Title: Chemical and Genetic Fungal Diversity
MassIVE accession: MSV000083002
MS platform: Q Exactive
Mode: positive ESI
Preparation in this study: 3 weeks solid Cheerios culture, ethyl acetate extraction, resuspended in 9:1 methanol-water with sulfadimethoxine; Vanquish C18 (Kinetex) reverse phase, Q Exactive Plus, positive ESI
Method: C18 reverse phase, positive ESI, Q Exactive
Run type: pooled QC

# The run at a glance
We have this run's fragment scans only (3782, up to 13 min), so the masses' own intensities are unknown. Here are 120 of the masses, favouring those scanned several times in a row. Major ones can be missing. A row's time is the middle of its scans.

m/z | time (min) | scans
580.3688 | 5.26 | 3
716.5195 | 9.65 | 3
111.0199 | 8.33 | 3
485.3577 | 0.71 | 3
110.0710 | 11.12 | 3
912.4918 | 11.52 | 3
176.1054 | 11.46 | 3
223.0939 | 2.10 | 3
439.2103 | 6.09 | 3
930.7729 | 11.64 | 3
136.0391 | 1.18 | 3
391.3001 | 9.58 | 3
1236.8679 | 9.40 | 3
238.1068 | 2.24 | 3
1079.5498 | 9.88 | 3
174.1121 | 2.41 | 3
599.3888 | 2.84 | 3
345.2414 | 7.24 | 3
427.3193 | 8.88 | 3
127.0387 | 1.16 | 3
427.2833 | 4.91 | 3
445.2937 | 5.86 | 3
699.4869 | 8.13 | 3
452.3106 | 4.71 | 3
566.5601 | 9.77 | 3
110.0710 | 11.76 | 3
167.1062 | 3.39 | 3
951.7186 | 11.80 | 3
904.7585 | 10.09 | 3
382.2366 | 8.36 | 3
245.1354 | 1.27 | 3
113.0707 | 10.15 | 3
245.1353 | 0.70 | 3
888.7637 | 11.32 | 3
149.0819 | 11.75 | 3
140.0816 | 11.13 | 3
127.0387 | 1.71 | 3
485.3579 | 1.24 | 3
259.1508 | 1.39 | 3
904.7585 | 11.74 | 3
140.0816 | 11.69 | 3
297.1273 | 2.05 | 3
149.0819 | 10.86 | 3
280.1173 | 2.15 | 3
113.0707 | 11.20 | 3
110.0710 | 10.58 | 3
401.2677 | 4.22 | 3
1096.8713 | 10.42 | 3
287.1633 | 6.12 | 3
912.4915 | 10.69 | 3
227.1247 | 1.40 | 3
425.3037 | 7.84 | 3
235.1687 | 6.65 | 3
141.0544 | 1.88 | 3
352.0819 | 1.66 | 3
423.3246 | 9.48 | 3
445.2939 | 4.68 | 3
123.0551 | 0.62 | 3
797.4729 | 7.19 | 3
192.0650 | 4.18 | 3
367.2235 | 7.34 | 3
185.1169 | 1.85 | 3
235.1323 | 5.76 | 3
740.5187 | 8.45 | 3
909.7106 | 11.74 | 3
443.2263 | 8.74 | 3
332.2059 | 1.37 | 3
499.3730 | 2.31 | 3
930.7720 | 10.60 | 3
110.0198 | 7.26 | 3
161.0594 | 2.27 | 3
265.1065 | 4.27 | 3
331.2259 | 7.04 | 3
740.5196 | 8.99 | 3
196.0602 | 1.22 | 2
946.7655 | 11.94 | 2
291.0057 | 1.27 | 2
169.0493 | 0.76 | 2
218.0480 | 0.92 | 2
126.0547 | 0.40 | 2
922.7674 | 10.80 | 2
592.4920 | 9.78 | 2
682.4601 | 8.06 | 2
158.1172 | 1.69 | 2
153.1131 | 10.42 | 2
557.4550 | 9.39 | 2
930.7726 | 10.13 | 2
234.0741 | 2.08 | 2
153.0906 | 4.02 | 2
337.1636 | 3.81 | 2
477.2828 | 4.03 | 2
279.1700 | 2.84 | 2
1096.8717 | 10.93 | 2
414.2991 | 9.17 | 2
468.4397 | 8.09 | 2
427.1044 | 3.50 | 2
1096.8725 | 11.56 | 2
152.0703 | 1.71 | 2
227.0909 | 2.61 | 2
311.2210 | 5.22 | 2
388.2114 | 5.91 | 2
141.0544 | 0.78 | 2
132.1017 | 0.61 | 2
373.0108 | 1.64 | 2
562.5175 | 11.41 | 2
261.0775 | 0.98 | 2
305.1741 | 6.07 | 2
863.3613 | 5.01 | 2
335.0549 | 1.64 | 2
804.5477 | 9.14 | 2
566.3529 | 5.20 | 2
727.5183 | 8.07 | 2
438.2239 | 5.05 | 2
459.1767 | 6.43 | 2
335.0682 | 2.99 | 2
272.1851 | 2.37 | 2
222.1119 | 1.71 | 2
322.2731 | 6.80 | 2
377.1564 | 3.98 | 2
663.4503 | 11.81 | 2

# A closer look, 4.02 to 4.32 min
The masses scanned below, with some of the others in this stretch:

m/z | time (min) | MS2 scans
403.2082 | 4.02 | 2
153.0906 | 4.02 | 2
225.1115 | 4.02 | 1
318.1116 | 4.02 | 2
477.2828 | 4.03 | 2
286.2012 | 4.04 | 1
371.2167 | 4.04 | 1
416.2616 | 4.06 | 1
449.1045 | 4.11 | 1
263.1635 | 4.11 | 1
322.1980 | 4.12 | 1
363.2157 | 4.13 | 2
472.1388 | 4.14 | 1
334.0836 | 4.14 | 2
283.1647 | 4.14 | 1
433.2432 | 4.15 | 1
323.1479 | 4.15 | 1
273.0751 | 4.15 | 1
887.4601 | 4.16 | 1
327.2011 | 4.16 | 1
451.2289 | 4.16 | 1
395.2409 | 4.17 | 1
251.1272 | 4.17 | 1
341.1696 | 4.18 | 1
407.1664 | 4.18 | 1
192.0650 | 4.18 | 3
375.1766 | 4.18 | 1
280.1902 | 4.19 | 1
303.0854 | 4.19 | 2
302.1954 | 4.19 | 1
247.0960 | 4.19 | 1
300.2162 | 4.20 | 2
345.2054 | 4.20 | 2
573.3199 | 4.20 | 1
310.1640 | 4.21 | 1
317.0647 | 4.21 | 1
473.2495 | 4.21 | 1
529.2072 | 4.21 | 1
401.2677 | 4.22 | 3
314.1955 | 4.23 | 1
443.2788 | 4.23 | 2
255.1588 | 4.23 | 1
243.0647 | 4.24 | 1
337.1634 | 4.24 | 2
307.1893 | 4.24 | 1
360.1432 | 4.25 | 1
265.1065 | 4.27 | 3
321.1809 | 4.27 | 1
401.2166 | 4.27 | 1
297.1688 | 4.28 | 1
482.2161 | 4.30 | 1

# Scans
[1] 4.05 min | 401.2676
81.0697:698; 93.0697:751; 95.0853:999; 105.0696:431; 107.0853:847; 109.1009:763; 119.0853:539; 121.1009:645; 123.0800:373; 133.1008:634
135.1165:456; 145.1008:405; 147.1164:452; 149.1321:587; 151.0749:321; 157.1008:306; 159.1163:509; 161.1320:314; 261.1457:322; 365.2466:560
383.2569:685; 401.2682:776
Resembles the [M+H-H2O]+ spectrum of terpestacin (CC1=CCC2(C)C(=O)C(O)=C(C(C)CO)C2CC=C(C)C(O)CCC(C)=CCC1, m/z 385.2737); the precursor differs by +O. Ion formula C25H37O4+. Reads as an extra oxygen (hydroxylated or oxidized form). The link is tentative.
Fragment ions:
  81.0697 C6H9+
  93.0697 C7H9+
  95.0853 C7H11+
  105.0696 C8H9+
  107.0853 C8H11+
  109.1009 C8H13+
  119.0853 C9H11+
  121.1009 C9H13+
  123.0800 C8H11O+
  133.1008 C10H13+
  135.1165 C10H15+
  145.1008 C11H13+
  147.1164 C11H15+
  149.1321 C11H17+
  151.0749 C9H11O2+
  157.1008 C12H13+
  159.1163 C12H15+
  161.1320 C12H17+
  365.2466 C25H33O2+
  383.2569 C25H35O3+
  401.2682 C25H37O4+ precursor

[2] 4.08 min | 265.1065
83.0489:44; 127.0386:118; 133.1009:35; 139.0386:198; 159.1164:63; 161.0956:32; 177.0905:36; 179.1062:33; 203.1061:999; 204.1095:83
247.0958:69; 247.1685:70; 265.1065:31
Composition C14H17O5+; not identified further.
Fragment ions:
  83.0489 C5H7O+
  127.0386 C6H7O3+
  139.0386 C7H7O3+
  159.1164 C12H15+
  203.1061 C13H15O2+
  247.0958 C14H15O4+
  265.1065 C14H17O5+ precursor

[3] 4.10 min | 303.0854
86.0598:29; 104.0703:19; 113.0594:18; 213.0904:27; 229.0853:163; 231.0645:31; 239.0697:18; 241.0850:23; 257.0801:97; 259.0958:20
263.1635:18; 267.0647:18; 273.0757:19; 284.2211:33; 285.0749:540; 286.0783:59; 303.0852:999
Composition C16H15O6+; not identified further.
Fragment ions:
  213.0904 C14H13O2+
  229.0853 C14H13O3+
  231.0645 C13H11O4+
  241.0850 C15H13O3+
  257.0801 C15H13O4+
  285.0749 C16H13O5+
  303.0852 C16H15O6+ precursor

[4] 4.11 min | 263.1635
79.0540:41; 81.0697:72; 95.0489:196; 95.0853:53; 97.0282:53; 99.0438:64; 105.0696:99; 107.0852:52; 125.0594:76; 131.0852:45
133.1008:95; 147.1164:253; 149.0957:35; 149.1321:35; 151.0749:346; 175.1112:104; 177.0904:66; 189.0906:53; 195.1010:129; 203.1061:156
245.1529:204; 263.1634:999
Composition C16H23O3+; not identified further.
Fragment ions:
  79.0540 C6H7+
  81.0697 C6H9+
  95.0489 C6H7O+
  95.0853 C7H11+
  97.0282 C5H5O2+
  99.0438 C5H7O2+
  105.0696 C8H9+
  107.0852 C8H11+
  125.0594 C7H9O2+
  131.0852 C10H11+
  133.1008 C10H13+
  147.1164 C11H15+
  149.0957 C10H13O+
  149.1321 C11H17+
  151.0749 C9H11O2+
  175.1112 C12H15O+
  177.0904 C11H13O2+
  189.0906 C12H13O2+
  195.1010 C11H15O3+
  203.1061 C13H15O2+
  245.1529 C16H21O2+
  263.1634 C16H23O3+ precursor

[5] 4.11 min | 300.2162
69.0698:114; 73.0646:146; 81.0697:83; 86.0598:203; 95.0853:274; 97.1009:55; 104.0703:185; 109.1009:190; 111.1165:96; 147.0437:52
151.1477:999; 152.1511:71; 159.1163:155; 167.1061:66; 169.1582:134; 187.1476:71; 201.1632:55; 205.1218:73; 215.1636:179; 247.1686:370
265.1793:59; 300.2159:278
Composition C16H30NO4+; not identified further.
Fragment ions:
  69.0698 C5H9+
  73.0646 C4H9O+
  81.0697 C6H9+
  86.0598 C4H8NO+
  95.0853 C7H11+
  97.1009 C7H13+
  104.0703 C4H10NO2+
  109.1009 C8H13+
  111.1165 C8H15+
  147.0437 C9H7O2+
  151.1477 C11H19+
  159.1163 C12H15+
  167.1061 C10H15O2+
  169.1582 C11H21O+
  187.1476 C14H19+
  201.1632 C15H21+
  205.1218 C13H17O2+
  215.1636 C12H23O3+
  247.1686 C16H23O2+
  265.1793 C16H25O3+
  300.2159 C16H30NO4+ precursor

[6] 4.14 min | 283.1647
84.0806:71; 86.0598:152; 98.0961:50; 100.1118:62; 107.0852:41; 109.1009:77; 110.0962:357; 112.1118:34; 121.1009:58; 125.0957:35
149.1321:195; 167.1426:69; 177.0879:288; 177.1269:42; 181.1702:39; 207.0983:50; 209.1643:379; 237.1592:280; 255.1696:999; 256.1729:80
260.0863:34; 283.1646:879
Ion formula probably C14H23N2O4+.
Fragment ions:
  84.0806 C5H10N+
  86.0598 C4H8NO+
  98.0961 C6H12N+
  100.1118 C6H14N+
  107.0852 C8H11+
  109.1009 C8H13+
  110.0962 C7H12N+
  121.1009 C9H13+
  149.1321 C11H17+
  167.1426 C11H19O+
  177.1269 C12H17O+
  209.1643 C12H21N2O+
  237.1592 C13H21N2O2+
  255.1696 C13H23N2O3+
  283.1646 C14H23N2O4+ precursor

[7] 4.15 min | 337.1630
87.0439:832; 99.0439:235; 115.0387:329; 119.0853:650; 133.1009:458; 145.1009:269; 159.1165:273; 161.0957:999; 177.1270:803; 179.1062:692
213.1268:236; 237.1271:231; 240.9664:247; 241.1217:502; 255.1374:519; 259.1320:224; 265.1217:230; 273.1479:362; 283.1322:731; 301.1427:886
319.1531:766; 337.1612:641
Likely formula C18H24O6 ([M+H]+, ion C18H25O6+).
Chance of each structure for C18H24O6 [M+H]+:
  Dihydrotetrodecamycin, CC1OC(=O)C2=C1OC1C(O)C3(O)CCCCC3C(C)(C2=O)C1C 5%
  CC(CCC(=O)O)C1=CCC2(C)OC3=C(CC12)C(=O)C(O)CC3O (in silico) 3%
  something else 92%
Fragment ions:
  87.0439 C4H7O2+
  99.0439 C5H7O2+
  115.0387 C5H7O3+
  119.0853 C9H11+
  133.1009 C10H13+
  145.1009 C11H13+
  159.1165 C12H15+
  161.0957 C11H13O+
  177.1270 C12H17O+
  179.1062 C11H15O2+
  213.1268 C15H17O+
  237.1271 C17H17O+
  241.1217 C16H17O2+
  255.1374 C17H19O2+
  259.1320 C16H19O3+
  265.1217 C18H17O2+
  273.1479 C17H21O3+
  283.1322 C18H19O3+
  301.1427 C18H21O4+
  319.1531 C18H23O5+
  337.1612 C18H25O6+ precursor

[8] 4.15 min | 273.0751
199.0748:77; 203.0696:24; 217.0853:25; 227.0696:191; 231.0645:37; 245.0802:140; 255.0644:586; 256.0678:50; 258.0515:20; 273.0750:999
Composition C15H13O5+; not identified further.
Fragment ions:
  199.0748 C13H11O2+
  203.0696 C12H11O3+
  217.0853 C13H13O3+
  227.0696 C14H11O3+
  231.0645 C13H11O4+
  245.0802 C14H13O4+
  255.0644 C15H11O4+
  273.0750 C15H13O5+ precursor

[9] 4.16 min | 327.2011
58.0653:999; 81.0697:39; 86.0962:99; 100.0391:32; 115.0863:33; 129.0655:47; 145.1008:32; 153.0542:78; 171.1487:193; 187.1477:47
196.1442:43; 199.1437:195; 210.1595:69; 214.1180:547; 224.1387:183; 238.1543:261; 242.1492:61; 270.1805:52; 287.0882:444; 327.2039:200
Likely formula C15H26N4O4 ([M+H]+, ion C15H27N4O4+). Likely class: Carboxylic acids and derivatives.
Fragment ions:
  58.0653 C3H8N+
  86.0962 C5H12N+
  129.0655 C5H9N2O2+
  153.0542 C8H9O3+
  171.1487 C9H19N2O+
  196.1442 C10H18N3O+
  199.1437 C10H19N2O2+
  210.1595 C11H20N3O+
  214.1180 C9H16N3O3+
  224.1387 C11H18N3O2+
  238.1543 C12H20N3O2+
  242.1492 C11H20N3O3+
  270.1805 C13H24N3O3+
  327.2039 C15H27N4O4+ precursor

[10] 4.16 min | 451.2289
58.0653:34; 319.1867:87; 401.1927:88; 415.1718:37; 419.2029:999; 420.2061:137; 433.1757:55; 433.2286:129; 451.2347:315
Likely formula C22H36O8 ([M+Na]+, ion C22H36NaO8+).
Fragment ions:
  319.1867 C17H28NaO4+
  419.2029 C21H32NaO7+

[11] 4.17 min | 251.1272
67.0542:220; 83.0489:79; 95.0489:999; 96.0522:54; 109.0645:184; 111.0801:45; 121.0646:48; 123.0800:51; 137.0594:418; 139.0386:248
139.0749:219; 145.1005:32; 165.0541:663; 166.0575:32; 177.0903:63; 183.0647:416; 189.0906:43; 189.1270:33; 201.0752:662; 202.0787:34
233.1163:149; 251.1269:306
Likely formula C14H18O4 ([M+H]+, ion C14H19O4+).
Fragment ions:
  67.0542 C5H7+
  83.0489 C5H7O+
  95.0489 C6H7O+
  109.0645 C7H9O+
  111.0801 C7H11O+
  121.0646 C8H9O+
  123.0800 C8H11O+
  137.0594 C8H9O2+
  139.0386 C7H7O3+
  139.0749 C8H11O2+
  165.0541 C9H9O3+
  177.0903 C11H13O2+
  183.0647 C9H11O4+
  189.0906 C12H13O2+
  233.1163 C14H17O3+
  251.1269 C14H19O4+ precursor

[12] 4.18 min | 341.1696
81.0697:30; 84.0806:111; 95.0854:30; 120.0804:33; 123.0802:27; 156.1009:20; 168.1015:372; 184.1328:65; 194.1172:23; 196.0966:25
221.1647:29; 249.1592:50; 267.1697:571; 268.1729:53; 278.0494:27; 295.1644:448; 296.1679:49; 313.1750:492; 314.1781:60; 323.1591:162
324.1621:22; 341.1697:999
Likely formula C16H24N2O6 ([M+H]+, ion C16H25N2O6+).
Fragment ions:
  81.0697 C6H9+
  84.0806 C5H10N+
  95.0854 C7H11+
  120.0804 C8H10N+
  123.0802 C8H11O+
  168.1015 C9H14NO2+
  184.1328 C10H18NO2+
  194.1172 C11H16NO2+
  196.0966 C10H14NO3+
  221.1647 C13H21N2O+
  249.1592 C14H21N2O2+
  267.1697 C14H23N2O3+
  295.1644 C15H23N2O4+
  313.1750 C15H25N2O5+
  323.1591 C16H23N2O5+
  341.1697 C16H25N2O6+ precursor

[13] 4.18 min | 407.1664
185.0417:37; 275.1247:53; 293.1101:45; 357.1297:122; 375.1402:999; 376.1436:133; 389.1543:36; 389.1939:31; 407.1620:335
Likely formula C19H28O8 ([M+Na]+, ion C19H28NaO8+).
Fragment ions:
  275.1247 C14H20NaO4+
  375.1402 C18H24NaO7+
  407.1620 C19H28NaO8+ precursor

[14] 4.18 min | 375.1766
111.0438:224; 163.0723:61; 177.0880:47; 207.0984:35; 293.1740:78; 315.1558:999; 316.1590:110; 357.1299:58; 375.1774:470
Likely formula C19H28O6 ([M+Na]+, ion C19H28NaO6+).
Chance of each structure for C19H28O6 [M+Na]+:
  CC(=O)OCC12OC3C=C(C)C(O)CC3(C)C1(C)CCC2OC(C)=O 8%
  C=CC(C)C(=O)C=C(CCC(=C)COC(C)=O)C(C)(O)COC(C)=O 3%
  something else 89%
Fragment ions:
  111.0438 C6H7O2+
  163.0723 C8H12NaO2+
  177.0880 C9H14NaO2+
  293.1740 C17H25O4+
  315.1558 C17H24NaO4+
  375.1774 C19H28NaO6+ precursor

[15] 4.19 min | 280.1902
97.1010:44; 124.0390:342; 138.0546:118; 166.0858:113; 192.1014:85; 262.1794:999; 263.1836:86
Likely formula C16H25NO3 ([M+H]+, ion C16H26NO3+). Likely class: Pyridines and derivatives.
Chance of each structure for C16H25NO3 [M+H]+:
  deoxyakanthomycin, CC1CC(C)C(c2c(O)ccnc2O)C(C)C(C)(O)C1 48%
  something else 52%
Fragment ions:
  97.1010 C7H13+
  124.0390 C6H6NO2+
  138.0546 C7H8NO2+
  166.0858 C9H12NO2+
  192.1014 C11H14NO2+
  262.1794 C16H24NO2+

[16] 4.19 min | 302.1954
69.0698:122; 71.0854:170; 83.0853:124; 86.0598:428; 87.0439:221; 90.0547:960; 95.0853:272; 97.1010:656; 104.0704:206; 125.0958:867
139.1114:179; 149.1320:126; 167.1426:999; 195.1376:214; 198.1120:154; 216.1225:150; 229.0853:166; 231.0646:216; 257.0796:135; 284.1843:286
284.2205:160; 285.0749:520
Likely formula C15H27NO5 ([M+H]+, ion C15H28NO5+). Likely class: Carboxylic acids and derivatives.
Fragment ions:
  69.0698 C5H9+
  71.0854 C5H11+
  83.0853 C6H11+
  86.0598 C4H8NO+
  87.0439 C4H7O2+
  90.0547 C3H8NO2+
  95.0853 C7H11+
  97.1010 C7H13+
  104.0704 C4H10NO2+
  125.0958 C8H13O+
  139.1114 C9H15O+
  149.1320 C11H17+
  167.1426 C11H19O+
  195.1376 C12H19O2+
  198.1120 C10H16NO3+
  216.1225 C10H18NO4+
  284.1843 C15H26NO4+

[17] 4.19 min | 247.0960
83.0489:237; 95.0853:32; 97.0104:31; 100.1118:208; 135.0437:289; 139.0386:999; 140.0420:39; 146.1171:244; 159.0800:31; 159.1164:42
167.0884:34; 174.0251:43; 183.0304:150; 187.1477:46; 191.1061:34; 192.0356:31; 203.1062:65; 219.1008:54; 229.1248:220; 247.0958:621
Composition C14H15O4+; not identified further.
Chance of each structure:
  COc1cc(-c2c(C)cccc2O)oc(=O)c1C as [M+H]+ (in silico) 7%
  Infectopyrone, COc1cc(C(C)=CC(C)=CC(=O)O)oc(=O)c1C as [M+H-H2O]+ 6%
  COc1cc(=O)oc(C=CC=CC=CC=O)c1C as [M+H]+ (in silico) 3%
  something else 84%
Fragment ions:
  83.0489 C5H7O+
  135.0437 C8H7O2+
  139.0386 C7H7O3+
  159.1164 C12H15+
  203.1062 C13H15O2+
  219.1008 C13H15O3+
  247.0958 C14H15O4+ precursor

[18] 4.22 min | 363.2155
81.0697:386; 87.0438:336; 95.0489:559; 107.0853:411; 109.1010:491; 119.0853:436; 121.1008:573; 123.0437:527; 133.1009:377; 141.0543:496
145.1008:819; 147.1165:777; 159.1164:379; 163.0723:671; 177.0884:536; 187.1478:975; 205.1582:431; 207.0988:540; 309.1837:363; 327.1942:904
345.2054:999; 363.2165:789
Composition C21H31O5+; not identified further.
Fragment ions:
  81.0697 C6H9+
  87.0438 C4H7O2+
  95.0489 C6H7O+
  107.0853 C8H11+
  109.1010 C8H13+
  119.0853 C9H11+
  121.1008 C9H13+
  123.0437 C7H7O2+
  133.1009 C10H13+
  141.0543 C7H9O3+
  145.1008 C11H13+
  147.1165 C11H15+
  159.1164 C12H15+
  187.1478 C14H19+
  205.1582 C14H21O+
  309.1837 C21H25O2+
  327.1942 C21H27O3+
  345.2054 C21H29O4+
  363.2165 C21H31O5+ precursor

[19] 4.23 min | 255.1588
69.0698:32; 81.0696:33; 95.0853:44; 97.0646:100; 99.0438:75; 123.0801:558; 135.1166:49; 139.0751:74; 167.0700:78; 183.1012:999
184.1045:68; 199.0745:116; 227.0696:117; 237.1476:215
Composition C14H23O4+; not identified further.
Fragment ions:
  95.0853 C7H11+
  97.0646 C6H9O+
  99.0438 C5H7O2+
  123.0801 C8H11O+
  135.1166 C10H15+
  139.0751 C8H11O2+
  167.0700 C9H11O3+
  183.1012 C10H15O3+
  237.1476 C14H21O3+

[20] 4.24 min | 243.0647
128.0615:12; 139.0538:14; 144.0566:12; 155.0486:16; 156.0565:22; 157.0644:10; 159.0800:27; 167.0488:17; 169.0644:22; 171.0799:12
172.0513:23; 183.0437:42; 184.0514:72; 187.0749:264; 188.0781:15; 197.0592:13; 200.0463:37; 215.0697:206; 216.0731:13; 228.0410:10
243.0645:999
Composition C14H11O4+; not identified further.
Fragment ions:
  139.0538 C11H7+
  155.0486 C11H7O+
  159.0800 C11H11O+
  167.0488 C12H7O+
  169.0644 C12H9O+
  171.0799 C12H11O+
  183.0437 C12H7O2+
  184.0514 C12H8O2+•
  187.0749 C12H11O2+
  197.0592 C13H9O2+
  200.0463 C12H8O3+•
  215.0697 C13H11O3+
  243.0645 C14H11O4+ precursor

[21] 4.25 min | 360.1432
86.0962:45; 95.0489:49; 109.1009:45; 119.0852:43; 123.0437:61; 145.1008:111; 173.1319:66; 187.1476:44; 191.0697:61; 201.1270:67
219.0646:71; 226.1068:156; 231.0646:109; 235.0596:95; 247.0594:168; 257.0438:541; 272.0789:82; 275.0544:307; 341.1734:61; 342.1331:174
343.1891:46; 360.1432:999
Likely formula C19H21NO6 ([M+H]+, ion C19H22NO6+).
Fragment ions:
  86.0962 C5H12N+
  95.0489 C6H7O+
  109.1009 C8H13+
  119.0852 C9H11+
  123.0437 C7H7O2+
  145.1008 C11H13+
  173.1319 C13H17+
  187.1476 C14H19+
  191.0697 C11H11O3+
  201.1270 C14H17O+
  219.0646 C12H11O4+
  226.1068 C11H16NO4+
  231.0646 C13H11O4+
  235.0596 C12H11O5+
  247.0594 C13H11O5+
  257.0438 C14H9O5+
  275.0544 C14H11O6+
  342.1331 C19H20NO5+
  360.1432 C19H22NO6+ precursor

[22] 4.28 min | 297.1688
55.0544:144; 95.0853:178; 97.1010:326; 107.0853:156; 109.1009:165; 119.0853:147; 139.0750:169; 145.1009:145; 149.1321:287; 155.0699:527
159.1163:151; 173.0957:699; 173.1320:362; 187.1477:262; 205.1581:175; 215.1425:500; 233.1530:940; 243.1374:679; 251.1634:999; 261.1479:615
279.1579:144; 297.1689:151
Composition C16H25O5+; not identified further.
Fragment ions:
  55.0544 C4H7+
  95.0853 C7H11+
  97.1010 C7H13+
  107.0853 C8H11+
  109.1009 C8H13+
  119.0853 C9H11+
  139.0750 C8H11O2+
  145.1009 C11H13+
  149.1321 C11H17+
  155.0699 C8H11O3+
  159.1163 C12H15+
  173.1320 C13H17+
  187.1477 C14H19+
  205.1581 C14H21O+
  215.1425 C15H19O+
  233.1530 C15H21O2+
  243.1374 C16H19O2+
  251.1634 C15H23O3+
  261.1479 C16H21O3+
  279.1579 C16H23O4+
  297.1689 C16H25O5+ precursor

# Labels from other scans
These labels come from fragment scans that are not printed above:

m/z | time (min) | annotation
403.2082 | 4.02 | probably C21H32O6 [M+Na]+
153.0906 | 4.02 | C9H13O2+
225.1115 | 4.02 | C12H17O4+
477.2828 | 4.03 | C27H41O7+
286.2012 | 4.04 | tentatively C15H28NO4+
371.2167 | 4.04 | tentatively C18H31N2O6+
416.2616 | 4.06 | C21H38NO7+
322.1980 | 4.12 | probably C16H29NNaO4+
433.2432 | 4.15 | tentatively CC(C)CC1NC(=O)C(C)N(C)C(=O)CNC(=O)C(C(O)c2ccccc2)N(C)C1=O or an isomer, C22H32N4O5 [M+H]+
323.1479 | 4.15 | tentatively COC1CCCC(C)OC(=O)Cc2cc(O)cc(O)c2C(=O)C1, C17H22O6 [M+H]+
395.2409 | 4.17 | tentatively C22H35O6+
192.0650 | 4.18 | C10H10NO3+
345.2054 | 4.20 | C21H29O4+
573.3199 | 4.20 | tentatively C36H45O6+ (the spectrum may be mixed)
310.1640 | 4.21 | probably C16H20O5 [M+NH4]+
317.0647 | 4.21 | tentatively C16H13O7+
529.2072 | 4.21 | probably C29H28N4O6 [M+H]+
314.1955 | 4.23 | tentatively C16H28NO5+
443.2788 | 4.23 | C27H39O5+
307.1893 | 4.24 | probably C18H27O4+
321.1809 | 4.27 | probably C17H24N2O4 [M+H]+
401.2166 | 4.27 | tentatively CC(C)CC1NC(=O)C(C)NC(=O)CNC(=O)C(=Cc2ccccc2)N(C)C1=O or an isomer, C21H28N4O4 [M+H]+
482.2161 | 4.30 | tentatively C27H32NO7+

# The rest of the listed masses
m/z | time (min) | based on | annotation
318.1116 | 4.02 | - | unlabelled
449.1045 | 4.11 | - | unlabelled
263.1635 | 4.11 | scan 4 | C16H23O3+
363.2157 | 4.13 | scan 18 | C21H31O5+
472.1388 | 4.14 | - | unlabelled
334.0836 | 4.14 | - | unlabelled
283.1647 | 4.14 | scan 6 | tentatively C14H23N2O4+
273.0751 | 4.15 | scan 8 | C15H13O5+
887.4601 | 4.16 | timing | probably [2M+Na]+ of the molecule that gives 433.2432 (C22H32N4O5)
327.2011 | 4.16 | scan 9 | probably C15H26N4O4 [M+H]+
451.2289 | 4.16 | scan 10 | probably C22H36O8 [M+Na]+
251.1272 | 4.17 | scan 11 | probably C14H18O4 [M+H]+
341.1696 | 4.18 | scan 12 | probably C16H24N2O6 [M+H]+
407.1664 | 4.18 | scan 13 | probably C19H28O8 [M+Na]+
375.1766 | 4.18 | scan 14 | probably C19H28O6 [M+Na]+
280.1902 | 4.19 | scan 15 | probably C16H25NO3 [M+H]+
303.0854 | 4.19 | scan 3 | C16H15O6+
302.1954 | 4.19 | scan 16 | probably C15H27NO5 [M+H]+
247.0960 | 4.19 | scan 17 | C14H15O4+
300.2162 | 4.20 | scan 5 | C16H30NO4+
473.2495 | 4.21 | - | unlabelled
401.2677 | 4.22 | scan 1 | C25H37O4+
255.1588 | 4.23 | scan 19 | C14H23O4+
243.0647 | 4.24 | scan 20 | C14H11O4+
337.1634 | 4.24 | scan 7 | probably C18H24O6 [M+H]+
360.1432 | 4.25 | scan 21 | probably C19H21NO6 [M+H]+
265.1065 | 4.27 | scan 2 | C14H17O5+
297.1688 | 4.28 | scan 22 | C16H25O5+

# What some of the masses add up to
- At 4.15 min, 2 masses probably come from one molecule, tentatively CC(C)CC1NC(=O)C(C)N(C)C(=O)CNC(=O)C(C(O)c2ccccc2)N(C)C1=O or an isomer (C22H32N4O5): 433.2432 [M+H]+ and 887.4601 [2M+Na]+.